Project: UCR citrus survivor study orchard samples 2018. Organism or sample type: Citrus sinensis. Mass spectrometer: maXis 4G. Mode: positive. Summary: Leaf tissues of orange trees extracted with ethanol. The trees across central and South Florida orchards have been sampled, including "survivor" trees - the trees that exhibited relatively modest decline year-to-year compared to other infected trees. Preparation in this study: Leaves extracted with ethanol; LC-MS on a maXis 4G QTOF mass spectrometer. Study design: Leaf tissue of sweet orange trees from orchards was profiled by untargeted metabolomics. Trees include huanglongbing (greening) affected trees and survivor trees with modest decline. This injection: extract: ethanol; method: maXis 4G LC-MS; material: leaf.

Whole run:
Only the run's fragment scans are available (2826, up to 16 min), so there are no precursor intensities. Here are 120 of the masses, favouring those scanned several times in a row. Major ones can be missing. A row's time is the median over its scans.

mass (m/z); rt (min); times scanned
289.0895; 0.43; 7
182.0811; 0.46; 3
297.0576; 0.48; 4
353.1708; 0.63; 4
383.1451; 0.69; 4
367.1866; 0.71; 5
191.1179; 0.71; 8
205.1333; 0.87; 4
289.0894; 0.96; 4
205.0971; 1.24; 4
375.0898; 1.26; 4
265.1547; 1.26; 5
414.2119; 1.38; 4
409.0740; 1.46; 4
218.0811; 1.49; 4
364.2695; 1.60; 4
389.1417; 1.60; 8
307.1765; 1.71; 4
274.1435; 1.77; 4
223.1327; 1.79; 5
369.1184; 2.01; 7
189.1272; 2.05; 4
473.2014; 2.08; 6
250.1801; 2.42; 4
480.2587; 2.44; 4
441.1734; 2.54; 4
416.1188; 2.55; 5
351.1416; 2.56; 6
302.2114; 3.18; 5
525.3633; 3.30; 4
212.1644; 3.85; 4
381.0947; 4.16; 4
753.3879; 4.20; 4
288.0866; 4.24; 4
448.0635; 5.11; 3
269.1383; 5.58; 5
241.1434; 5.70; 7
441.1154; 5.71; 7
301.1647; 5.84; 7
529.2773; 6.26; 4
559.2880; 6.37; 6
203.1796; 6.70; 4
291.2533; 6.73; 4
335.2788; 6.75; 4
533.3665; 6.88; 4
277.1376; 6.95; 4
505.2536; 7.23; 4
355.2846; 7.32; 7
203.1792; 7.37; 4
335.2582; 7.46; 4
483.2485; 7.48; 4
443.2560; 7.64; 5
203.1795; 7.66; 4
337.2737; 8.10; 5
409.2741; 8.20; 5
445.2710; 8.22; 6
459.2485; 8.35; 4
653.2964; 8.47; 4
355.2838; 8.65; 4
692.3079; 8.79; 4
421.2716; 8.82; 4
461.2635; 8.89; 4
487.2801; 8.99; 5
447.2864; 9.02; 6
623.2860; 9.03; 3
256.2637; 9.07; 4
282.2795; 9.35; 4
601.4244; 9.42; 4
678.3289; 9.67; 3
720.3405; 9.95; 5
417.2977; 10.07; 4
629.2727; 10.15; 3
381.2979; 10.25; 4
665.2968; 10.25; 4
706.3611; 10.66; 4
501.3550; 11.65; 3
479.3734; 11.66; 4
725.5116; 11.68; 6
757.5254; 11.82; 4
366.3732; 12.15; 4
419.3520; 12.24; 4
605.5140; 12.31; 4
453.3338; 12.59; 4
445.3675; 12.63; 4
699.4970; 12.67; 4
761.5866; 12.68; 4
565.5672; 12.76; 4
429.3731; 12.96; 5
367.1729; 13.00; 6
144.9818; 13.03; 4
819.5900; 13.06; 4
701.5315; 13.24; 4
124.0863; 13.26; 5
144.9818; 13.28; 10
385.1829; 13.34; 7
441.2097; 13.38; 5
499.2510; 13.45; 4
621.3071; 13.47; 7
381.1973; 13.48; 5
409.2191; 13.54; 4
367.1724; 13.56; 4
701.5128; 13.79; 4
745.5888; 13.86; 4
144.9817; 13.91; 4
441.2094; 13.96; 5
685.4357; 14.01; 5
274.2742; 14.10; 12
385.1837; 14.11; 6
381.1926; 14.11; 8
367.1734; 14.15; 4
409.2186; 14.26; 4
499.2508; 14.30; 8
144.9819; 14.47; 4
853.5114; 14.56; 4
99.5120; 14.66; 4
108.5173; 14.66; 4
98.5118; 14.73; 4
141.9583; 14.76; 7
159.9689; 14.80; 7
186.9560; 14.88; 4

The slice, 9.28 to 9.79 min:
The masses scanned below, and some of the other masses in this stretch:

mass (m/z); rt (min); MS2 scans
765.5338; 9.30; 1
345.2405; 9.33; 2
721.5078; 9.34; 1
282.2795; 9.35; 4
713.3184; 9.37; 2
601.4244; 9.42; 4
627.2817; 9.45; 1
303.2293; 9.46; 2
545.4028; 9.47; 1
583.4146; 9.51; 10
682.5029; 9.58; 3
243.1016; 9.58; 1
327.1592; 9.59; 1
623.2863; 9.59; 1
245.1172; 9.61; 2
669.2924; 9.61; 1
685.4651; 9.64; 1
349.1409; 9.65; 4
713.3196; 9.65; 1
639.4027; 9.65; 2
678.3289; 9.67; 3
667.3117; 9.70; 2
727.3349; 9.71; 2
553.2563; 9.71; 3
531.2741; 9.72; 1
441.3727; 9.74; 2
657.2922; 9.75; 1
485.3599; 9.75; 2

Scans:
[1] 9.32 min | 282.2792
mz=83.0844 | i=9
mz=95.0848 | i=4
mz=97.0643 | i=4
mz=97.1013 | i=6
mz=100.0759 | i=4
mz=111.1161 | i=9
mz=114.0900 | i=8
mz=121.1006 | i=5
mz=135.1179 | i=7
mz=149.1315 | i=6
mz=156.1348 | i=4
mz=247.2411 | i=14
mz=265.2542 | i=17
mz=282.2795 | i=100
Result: Composition C18H36NO+; not identified further. (p = 1.00).
Fragment ions: m/z 282.2795 C18H36NO+ (precursor); m/z 247.2411 C18H31+; m/z 149.1315 C11H17+; m/z 121.1006 C9H13+; m/z 111.1161 C8H15+; m/z 100.0759 C5H10NO+; m/z 97.1013 C7H13+; m/z 97.0643 C6H9O+; m/z 95.0848 C7H11+; m/z 83.0844 C6H11+

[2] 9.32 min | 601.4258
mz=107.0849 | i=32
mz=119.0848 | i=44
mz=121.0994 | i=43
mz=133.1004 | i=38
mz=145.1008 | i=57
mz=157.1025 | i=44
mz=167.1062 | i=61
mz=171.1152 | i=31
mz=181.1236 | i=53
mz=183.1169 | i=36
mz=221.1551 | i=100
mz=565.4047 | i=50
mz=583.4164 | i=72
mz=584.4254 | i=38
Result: Tentative composition C40H57O4+.

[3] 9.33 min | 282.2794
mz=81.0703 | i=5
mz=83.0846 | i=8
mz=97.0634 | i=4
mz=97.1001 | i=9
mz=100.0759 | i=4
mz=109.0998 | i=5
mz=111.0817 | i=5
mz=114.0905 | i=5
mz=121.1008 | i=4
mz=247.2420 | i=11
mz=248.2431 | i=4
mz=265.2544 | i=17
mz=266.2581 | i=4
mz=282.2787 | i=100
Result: Composition C18H36NO+; not identified further.

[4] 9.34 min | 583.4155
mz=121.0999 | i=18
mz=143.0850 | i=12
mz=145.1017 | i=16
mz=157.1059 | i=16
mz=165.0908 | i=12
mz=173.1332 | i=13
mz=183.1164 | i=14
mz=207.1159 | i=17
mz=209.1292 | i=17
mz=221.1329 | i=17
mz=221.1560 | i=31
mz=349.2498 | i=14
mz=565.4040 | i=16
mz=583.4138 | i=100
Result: Tentative composition C40H55O3+.

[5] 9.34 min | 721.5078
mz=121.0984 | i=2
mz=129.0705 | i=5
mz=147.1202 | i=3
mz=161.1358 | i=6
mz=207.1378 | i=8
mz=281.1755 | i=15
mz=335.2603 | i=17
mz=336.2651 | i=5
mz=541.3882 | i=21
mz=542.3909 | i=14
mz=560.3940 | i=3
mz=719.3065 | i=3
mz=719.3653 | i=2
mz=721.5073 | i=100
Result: No formula scored well. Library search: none.

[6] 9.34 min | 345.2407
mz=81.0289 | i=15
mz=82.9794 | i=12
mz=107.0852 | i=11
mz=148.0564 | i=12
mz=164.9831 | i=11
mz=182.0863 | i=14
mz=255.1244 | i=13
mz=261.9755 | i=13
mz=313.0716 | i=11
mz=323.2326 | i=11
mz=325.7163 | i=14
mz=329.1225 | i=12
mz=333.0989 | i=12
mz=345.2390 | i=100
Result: Tentative composition C20H34NaO3+. This scan alone may not settle the call. Much of the strong signal is not assigned to this ion.

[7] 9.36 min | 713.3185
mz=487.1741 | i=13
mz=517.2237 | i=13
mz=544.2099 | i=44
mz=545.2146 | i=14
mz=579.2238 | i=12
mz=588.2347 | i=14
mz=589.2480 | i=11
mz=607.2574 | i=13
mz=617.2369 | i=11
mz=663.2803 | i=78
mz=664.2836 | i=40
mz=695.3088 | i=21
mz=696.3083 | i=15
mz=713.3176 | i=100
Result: Tentative composition C34H50N4NaO9S+. (p = 0.62).
Fragment ions: m/z 713.3176 C34H50N4NaO9S+ (precursor); m/z 695.3088 C34H48N4NaO8S+; m/z 617.2369 C28H40N3NaO9S+•; m/z 607.2574 C32H39N4O6S+; m/z 589.2480 C32H37N4O5S+; m/z 579.2238 C28H36N4NaO6S+; m/z 544.2099 C27H34N3O7S+

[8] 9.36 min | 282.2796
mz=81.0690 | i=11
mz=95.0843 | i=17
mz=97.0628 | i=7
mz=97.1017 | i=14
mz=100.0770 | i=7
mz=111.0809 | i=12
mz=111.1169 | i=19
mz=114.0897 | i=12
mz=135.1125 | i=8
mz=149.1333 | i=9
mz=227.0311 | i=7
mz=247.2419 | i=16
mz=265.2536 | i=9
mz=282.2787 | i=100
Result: Composition C18H36NO+; not identified further.

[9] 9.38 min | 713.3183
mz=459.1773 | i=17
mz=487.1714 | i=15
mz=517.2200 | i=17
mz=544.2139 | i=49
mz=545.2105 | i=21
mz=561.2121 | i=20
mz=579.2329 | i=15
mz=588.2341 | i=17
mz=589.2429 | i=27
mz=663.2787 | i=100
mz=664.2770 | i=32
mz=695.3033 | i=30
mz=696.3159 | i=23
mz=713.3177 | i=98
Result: Tentative formulas, best first: C39H45N4O9+, score 0.11. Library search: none.

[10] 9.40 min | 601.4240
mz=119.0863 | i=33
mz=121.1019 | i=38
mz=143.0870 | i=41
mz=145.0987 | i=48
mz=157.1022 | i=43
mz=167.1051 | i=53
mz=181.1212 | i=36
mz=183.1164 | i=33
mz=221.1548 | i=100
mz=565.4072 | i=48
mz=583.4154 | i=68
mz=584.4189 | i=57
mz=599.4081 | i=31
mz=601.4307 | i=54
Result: No formula scored well. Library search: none.

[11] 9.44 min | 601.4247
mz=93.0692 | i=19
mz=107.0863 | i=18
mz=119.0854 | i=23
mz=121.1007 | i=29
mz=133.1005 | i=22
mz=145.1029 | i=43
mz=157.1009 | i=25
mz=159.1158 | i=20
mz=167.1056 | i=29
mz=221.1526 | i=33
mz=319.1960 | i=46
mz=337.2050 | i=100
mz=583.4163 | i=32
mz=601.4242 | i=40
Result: Composition C40H57O4+; not identified further.

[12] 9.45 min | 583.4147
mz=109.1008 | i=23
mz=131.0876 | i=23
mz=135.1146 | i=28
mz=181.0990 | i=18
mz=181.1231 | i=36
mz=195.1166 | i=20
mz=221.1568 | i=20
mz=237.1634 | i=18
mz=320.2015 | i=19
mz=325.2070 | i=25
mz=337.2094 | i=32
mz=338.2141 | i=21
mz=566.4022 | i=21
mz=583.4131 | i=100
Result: Tentative composition C40H55O3+. This scan alone may not settle the call. Much of the strong signal is not assigned to this ion.

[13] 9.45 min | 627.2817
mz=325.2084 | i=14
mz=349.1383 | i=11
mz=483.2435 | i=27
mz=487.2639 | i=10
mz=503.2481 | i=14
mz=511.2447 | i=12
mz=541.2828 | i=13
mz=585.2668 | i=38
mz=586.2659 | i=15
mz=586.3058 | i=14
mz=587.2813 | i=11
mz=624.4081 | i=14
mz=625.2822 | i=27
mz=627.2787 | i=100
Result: Likely formula C35H38N4O7 ([M+H]+, ion C35H39N4O7+). This scan alone may not settle the call. (p = 0.73).
Fragment ions: m/z 627.2787 C35H39N4O7+ (precursor); m/z 586.2659 C34H38N2O7+•; m/z 541.2828 C34H39NO5+•; m/z 511.2447 C31H33N3O4+•; m/z 483.2435 C34H31N2O+; m/z 349.1383 C17H21N2O6+
Structure candidates for C35H38N4O7 [M+H]+, most likely first: CCC1c2cc3[nH]c4c(c3C)C(=O)C(O)(C(=O)OC)c4c3nc(cc4[nH]c(cc(n2)C1C)c(C(C)=O)c4C)C(C)C3CCC(=O)O 0.07; C=CC1=CC(=CC2=NC(=Cc3[nH]c(C=C4NC(=O)C(C)C4=CC)c(C)c3CCC(=O)O)C(CCC(=O)COC(C)=O)=C2C)NC1=O (in silico) 0.03; something else 0.90

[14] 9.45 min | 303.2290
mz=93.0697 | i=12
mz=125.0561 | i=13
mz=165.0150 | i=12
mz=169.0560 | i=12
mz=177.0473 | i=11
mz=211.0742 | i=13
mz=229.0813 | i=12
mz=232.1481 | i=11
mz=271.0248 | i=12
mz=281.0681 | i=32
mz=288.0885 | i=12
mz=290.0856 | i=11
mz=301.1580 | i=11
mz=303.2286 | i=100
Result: Composition C18H32NaO2+; not identified further. This ion alone may not settle the call. Much of the strong signal is not assigned to this ion.

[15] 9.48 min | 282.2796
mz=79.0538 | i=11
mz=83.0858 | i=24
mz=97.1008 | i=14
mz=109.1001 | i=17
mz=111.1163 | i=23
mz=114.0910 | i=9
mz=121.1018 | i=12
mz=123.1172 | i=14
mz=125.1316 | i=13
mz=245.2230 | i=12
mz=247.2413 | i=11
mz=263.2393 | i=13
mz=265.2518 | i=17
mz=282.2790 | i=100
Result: A weak lead: FA 18:1 amide, C18H35NO, [M+H]+. (p = 0.56).
Fragment ions: m/z 282.2790 C18H36NO+ (precursor); m/z 265.2518 C18H33O+; m/z 247.2413 C18H31+; m/z 125.1316 C9H17+; m/z 123.1172 C9H15+; m/z 121.1018 C9H13+; m/z 114.0910 C6H12NO+; m/z 111.1163 C8H15+; m/z 109.1001 C8H13+; m/z 97.1008 C7H13+; m/z 83.0858 C6H11+; m/z 79.0538 C6H7+

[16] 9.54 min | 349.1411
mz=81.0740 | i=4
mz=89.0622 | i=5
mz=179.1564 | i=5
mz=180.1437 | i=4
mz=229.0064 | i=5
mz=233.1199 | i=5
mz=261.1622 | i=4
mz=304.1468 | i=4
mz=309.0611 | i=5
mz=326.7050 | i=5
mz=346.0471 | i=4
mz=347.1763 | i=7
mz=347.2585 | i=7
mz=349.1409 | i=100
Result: Composition C20H22NaO4+; not identified further. This ion alone may not settle the call.

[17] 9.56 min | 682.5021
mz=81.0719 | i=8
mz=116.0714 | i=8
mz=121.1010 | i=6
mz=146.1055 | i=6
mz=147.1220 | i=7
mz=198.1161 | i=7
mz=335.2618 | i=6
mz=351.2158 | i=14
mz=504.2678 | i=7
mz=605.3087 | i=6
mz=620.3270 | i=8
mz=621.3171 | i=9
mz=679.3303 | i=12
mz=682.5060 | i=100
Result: Tentative composition C42H68NO6+. This scan alone may not settle the call.

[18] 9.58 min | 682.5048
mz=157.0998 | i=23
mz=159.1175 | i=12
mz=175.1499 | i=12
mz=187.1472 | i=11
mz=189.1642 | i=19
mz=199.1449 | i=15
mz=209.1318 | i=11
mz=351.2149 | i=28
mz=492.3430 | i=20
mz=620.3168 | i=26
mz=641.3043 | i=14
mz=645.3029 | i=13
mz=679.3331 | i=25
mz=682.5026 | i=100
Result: Tentative composition C42H68NO6+. This scan alone may not settle the call.

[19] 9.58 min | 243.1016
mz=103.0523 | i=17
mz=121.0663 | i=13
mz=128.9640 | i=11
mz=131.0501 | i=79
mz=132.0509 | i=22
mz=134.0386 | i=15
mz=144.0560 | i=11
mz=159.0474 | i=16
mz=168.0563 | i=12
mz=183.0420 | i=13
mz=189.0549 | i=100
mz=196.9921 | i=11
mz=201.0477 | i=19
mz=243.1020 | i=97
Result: Likely formula C15H14O3 ([M+H]+, ion C15H15O3+).

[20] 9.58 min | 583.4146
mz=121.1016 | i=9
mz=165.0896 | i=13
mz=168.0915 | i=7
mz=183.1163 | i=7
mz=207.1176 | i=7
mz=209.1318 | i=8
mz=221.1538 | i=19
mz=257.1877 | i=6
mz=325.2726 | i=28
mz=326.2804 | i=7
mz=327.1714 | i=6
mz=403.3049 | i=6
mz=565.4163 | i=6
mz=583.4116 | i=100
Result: Tentative composition C40H55O3+. (p = 0.80). Class: Prenol lipids.
Fragment ions: m/z 583.4116 C40H55O3+ (precursor); m/z 325.2726 C20H37O3+; m/z 221.1538 C14H21O2+; m/z 209.1318 C16H17+; m/z 183.1163 C14H15+; m/z 121.1016 C9H13+

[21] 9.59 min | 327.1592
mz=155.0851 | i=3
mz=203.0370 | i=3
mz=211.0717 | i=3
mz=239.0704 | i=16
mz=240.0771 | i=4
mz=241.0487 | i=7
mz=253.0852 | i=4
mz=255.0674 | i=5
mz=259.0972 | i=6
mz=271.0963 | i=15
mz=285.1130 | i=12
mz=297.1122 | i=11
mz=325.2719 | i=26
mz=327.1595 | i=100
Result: Likely formula C20H22O4 ([M+H]+, ion C20H23O4+). (p = 0.95).
Fragment ions: m/z 327.1595 C20H23O4+ (precursor); m/z 297.1122 C18H17O4+; m/z 271.0963 C16H15O4+; m/z 253.0852 C16H13O3+; m/z 241.0487 C14H9O4+; m/z 240.0771 C15H12O3+•; m/z 239.0704 C15H11O3+; m/z 155.0851 C12H11+
Structure candidates for C20H22O4 [M+H]+, most likely first: Dentatin, C=CC(C)(C)c1c2c(c(OC)c3ccc(=O)oc13)C=CC(C)(C)O2 0.29; C=CC(C)(C)c1c(OC)c2c(c3ccc(=O)oc13)OC(C)(C)C=C2 0.17; something else 0.54

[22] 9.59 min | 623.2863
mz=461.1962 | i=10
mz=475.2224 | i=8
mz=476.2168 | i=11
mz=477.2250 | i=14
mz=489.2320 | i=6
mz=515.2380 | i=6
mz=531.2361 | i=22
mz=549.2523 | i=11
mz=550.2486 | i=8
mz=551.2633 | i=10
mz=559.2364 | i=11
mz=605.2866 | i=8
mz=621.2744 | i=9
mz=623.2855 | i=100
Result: Tentative composition C36H39N4O6+. (p = 0.82). Class: Tetrapyrroles and derivatives.
Fragment ions: m/z 623.2855 C36H39N4O6+ (precursor); m/z 551.2633 C33H35N4O4+; m/z 531.2361 C30H33N3O6+•; m/z 476.2168 C27H30N3O5+; m/z 475.2224 C28H31N2O5+
Structure candidates for C36H38N4O6 [M+H]+, most likely first: COC(=O)CCC1=C(C)c2cc3[nH]c(cc4[nH]c(cc5nc(cc1n2)C(CCC(=O)OC)=C5C)c(C1CO1)c4C)c(C1CO1)c3C 0.14; COC(=O)CCC1=C(C)c2cc3[nH]c(cc4nc(cc5[nH]c(cc1n2)c(CCC(=O)OC)c5C)C(C1CO1)=C4C)c(C1CO1)c3C 0.08; something else 0.78

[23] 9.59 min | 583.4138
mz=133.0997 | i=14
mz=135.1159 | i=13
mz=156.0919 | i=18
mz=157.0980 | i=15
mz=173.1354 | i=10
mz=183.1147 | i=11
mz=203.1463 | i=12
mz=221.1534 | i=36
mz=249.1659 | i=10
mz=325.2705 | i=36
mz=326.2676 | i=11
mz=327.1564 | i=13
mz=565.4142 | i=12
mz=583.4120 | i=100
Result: Tentative composition C40H55O3+. This scan alone may not settle the call.

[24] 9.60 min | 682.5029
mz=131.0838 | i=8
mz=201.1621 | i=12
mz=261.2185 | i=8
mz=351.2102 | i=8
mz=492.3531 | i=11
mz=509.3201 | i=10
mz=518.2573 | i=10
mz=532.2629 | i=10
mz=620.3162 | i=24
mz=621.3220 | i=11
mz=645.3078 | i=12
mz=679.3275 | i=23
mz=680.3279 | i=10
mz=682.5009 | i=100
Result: Tentative composition C42H68NO6+. This scan alone may not settle the call.

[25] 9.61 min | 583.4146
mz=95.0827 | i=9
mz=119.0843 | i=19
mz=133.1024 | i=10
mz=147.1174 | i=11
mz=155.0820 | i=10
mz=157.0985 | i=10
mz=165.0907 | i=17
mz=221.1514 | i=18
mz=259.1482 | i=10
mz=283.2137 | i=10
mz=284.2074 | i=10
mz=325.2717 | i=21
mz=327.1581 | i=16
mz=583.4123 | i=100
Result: Tentative composition C40H55O3+. This scan alone may not settle the call.

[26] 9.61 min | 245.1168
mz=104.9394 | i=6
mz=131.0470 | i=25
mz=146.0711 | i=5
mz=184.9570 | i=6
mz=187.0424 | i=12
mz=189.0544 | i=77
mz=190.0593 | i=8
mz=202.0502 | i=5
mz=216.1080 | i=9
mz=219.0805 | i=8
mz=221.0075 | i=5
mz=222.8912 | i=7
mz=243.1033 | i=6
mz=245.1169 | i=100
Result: [M+H]+ of C15H16O3; best candidate, uncertain: Osthole, COc1ccc2ccc(=O)oc2c1CC=C(C)C. (p = 0.58). Class: Coumarins and derivatives.
Fragment ions: m/z 245.1169 C15H17O3+ (precursor); m/z 189.0544 C11H9O3+
Structure candidates for C15H16O3 [M+H]+, most likely first: Osthole, COc1ccc2ccc(=O)oc2c1CC=C(C)C 0.58; 7-methoxy-8-pent-2-enylchromen-2-one, CCC=CCc1c(OC)ccc2ccc(=O)oc12 0.03; something else 0.39

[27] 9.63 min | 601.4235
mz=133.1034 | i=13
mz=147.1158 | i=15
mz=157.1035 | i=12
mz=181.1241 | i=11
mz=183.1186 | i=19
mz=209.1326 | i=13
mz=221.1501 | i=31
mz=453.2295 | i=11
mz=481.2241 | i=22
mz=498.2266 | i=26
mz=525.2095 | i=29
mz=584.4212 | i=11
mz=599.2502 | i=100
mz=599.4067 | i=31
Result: Tentative composition C40H57O4+. This scan alone may not settle the call. Much of the strong signal is not assigned to this ion.

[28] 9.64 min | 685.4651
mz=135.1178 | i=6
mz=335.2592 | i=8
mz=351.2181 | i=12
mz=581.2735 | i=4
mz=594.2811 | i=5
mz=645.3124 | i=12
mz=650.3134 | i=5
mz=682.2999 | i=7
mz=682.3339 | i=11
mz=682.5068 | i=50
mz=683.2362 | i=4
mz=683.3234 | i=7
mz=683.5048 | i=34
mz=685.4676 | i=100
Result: No formula scored well. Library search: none.

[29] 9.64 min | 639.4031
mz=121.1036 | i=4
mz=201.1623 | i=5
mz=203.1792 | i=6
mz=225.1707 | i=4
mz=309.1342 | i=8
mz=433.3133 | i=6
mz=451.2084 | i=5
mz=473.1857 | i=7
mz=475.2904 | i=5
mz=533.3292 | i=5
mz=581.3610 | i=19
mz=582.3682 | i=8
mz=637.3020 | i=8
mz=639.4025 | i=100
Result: Tentative composition C40H56NaO5+. This ion alone may not settle the call.

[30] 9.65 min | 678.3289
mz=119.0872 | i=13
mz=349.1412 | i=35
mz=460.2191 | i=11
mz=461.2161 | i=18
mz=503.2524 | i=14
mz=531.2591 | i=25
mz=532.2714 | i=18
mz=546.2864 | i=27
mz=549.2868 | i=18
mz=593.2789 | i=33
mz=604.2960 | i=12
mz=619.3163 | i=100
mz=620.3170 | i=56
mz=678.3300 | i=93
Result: Mass differences fit C5H7NO3 to 549.2868, C5H8O4 to 546.2864, C6H10O4 to 532.2714. No formula scored well. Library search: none.

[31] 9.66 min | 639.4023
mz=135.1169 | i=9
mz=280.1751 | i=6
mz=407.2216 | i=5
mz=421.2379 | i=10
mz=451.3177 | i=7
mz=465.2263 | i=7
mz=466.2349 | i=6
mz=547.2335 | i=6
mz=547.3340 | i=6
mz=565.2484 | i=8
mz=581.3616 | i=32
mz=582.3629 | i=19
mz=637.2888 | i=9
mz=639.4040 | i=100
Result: Tentative composition C40H56NaO5+. This ion alone may not settle the call.

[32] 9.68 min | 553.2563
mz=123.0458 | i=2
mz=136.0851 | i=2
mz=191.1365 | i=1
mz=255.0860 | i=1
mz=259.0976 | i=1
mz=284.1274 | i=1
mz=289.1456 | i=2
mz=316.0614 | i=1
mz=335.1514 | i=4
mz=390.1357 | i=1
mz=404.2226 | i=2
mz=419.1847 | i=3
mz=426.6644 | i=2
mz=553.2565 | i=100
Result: Tentative composition C29H34F4N4NaO+. This ion alone may not settle the call. (p = 0.68).
Fragment ions: m/z 553.2565 C29H34F4N4NaO+ (precursor); m/z 419.1847 C22H23F4N4+; m/z 404.2226 C24H30FN2NaO+•; m/z 335.1514 C19H21FN2NaO+; m/z 316.0614 C17H8F4N2+•; m/z 289.1456 C15H18FN4O+; m/z 284.1274 C18H17N2Na+•; m/z 255.0860 C13H12F3NO+•; m/z 136.0851 C5H11N3Na+

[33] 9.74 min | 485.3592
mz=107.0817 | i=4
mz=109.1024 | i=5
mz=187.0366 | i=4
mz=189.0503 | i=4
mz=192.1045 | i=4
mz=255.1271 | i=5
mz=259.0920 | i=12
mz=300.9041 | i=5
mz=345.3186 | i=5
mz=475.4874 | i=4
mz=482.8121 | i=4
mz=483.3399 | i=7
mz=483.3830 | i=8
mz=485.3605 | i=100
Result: By mass alone: 107.0817 C3H11N2O2+. No formula scored well. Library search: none.

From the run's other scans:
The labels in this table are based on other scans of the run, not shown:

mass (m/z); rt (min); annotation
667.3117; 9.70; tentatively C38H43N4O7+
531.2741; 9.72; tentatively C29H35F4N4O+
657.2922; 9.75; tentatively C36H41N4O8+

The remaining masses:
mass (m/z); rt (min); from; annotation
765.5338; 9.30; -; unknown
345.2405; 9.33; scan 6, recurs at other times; tentatively C20H34NaO3+ (the spectrum may be mixed) (perhaps background, or a peak's tail)
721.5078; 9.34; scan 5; unknown
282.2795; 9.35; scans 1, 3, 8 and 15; tentatively FA 18:1 amide, C18H35NO [M+H]+, usually a lab contaminant
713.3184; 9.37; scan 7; tentatively C34H50N4NaO9S+
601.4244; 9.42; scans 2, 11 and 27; tentatively C40H57O4+
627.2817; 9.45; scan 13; probably C35H38N4O7 [M+H]+
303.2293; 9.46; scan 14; probably C18H32NaO2+ (the spectrum may be mixed)
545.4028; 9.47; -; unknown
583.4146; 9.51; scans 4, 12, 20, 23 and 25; tentatively C40H55O3+
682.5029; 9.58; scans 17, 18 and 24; tentatively C42H68NO6+
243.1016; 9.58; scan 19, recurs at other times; probably C15H14O3 [M+H]+ (perhaps background, or a peak's tail)
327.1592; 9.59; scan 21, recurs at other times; probably C20H22O4 [M+H]+ (perhaps background, or a peak's tail)
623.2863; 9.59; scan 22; tentatively C36H39N4O6+
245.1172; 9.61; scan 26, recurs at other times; tentatively Osthole, C15H16O3 [M+H]+ (perhaps background, or a peak's tail)
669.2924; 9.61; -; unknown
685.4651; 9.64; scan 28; unknown
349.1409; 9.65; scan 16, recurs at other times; probably C20H22NaO4+ (perhaps background, or a peak's tail)
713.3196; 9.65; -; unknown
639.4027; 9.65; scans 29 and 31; tentatively C40H56NaO5+
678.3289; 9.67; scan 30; unknown
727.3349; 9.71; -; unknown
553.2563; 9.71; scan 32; tentatively C29H34F4N4NaO+
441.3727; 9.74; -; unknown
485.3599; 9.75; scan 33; unknown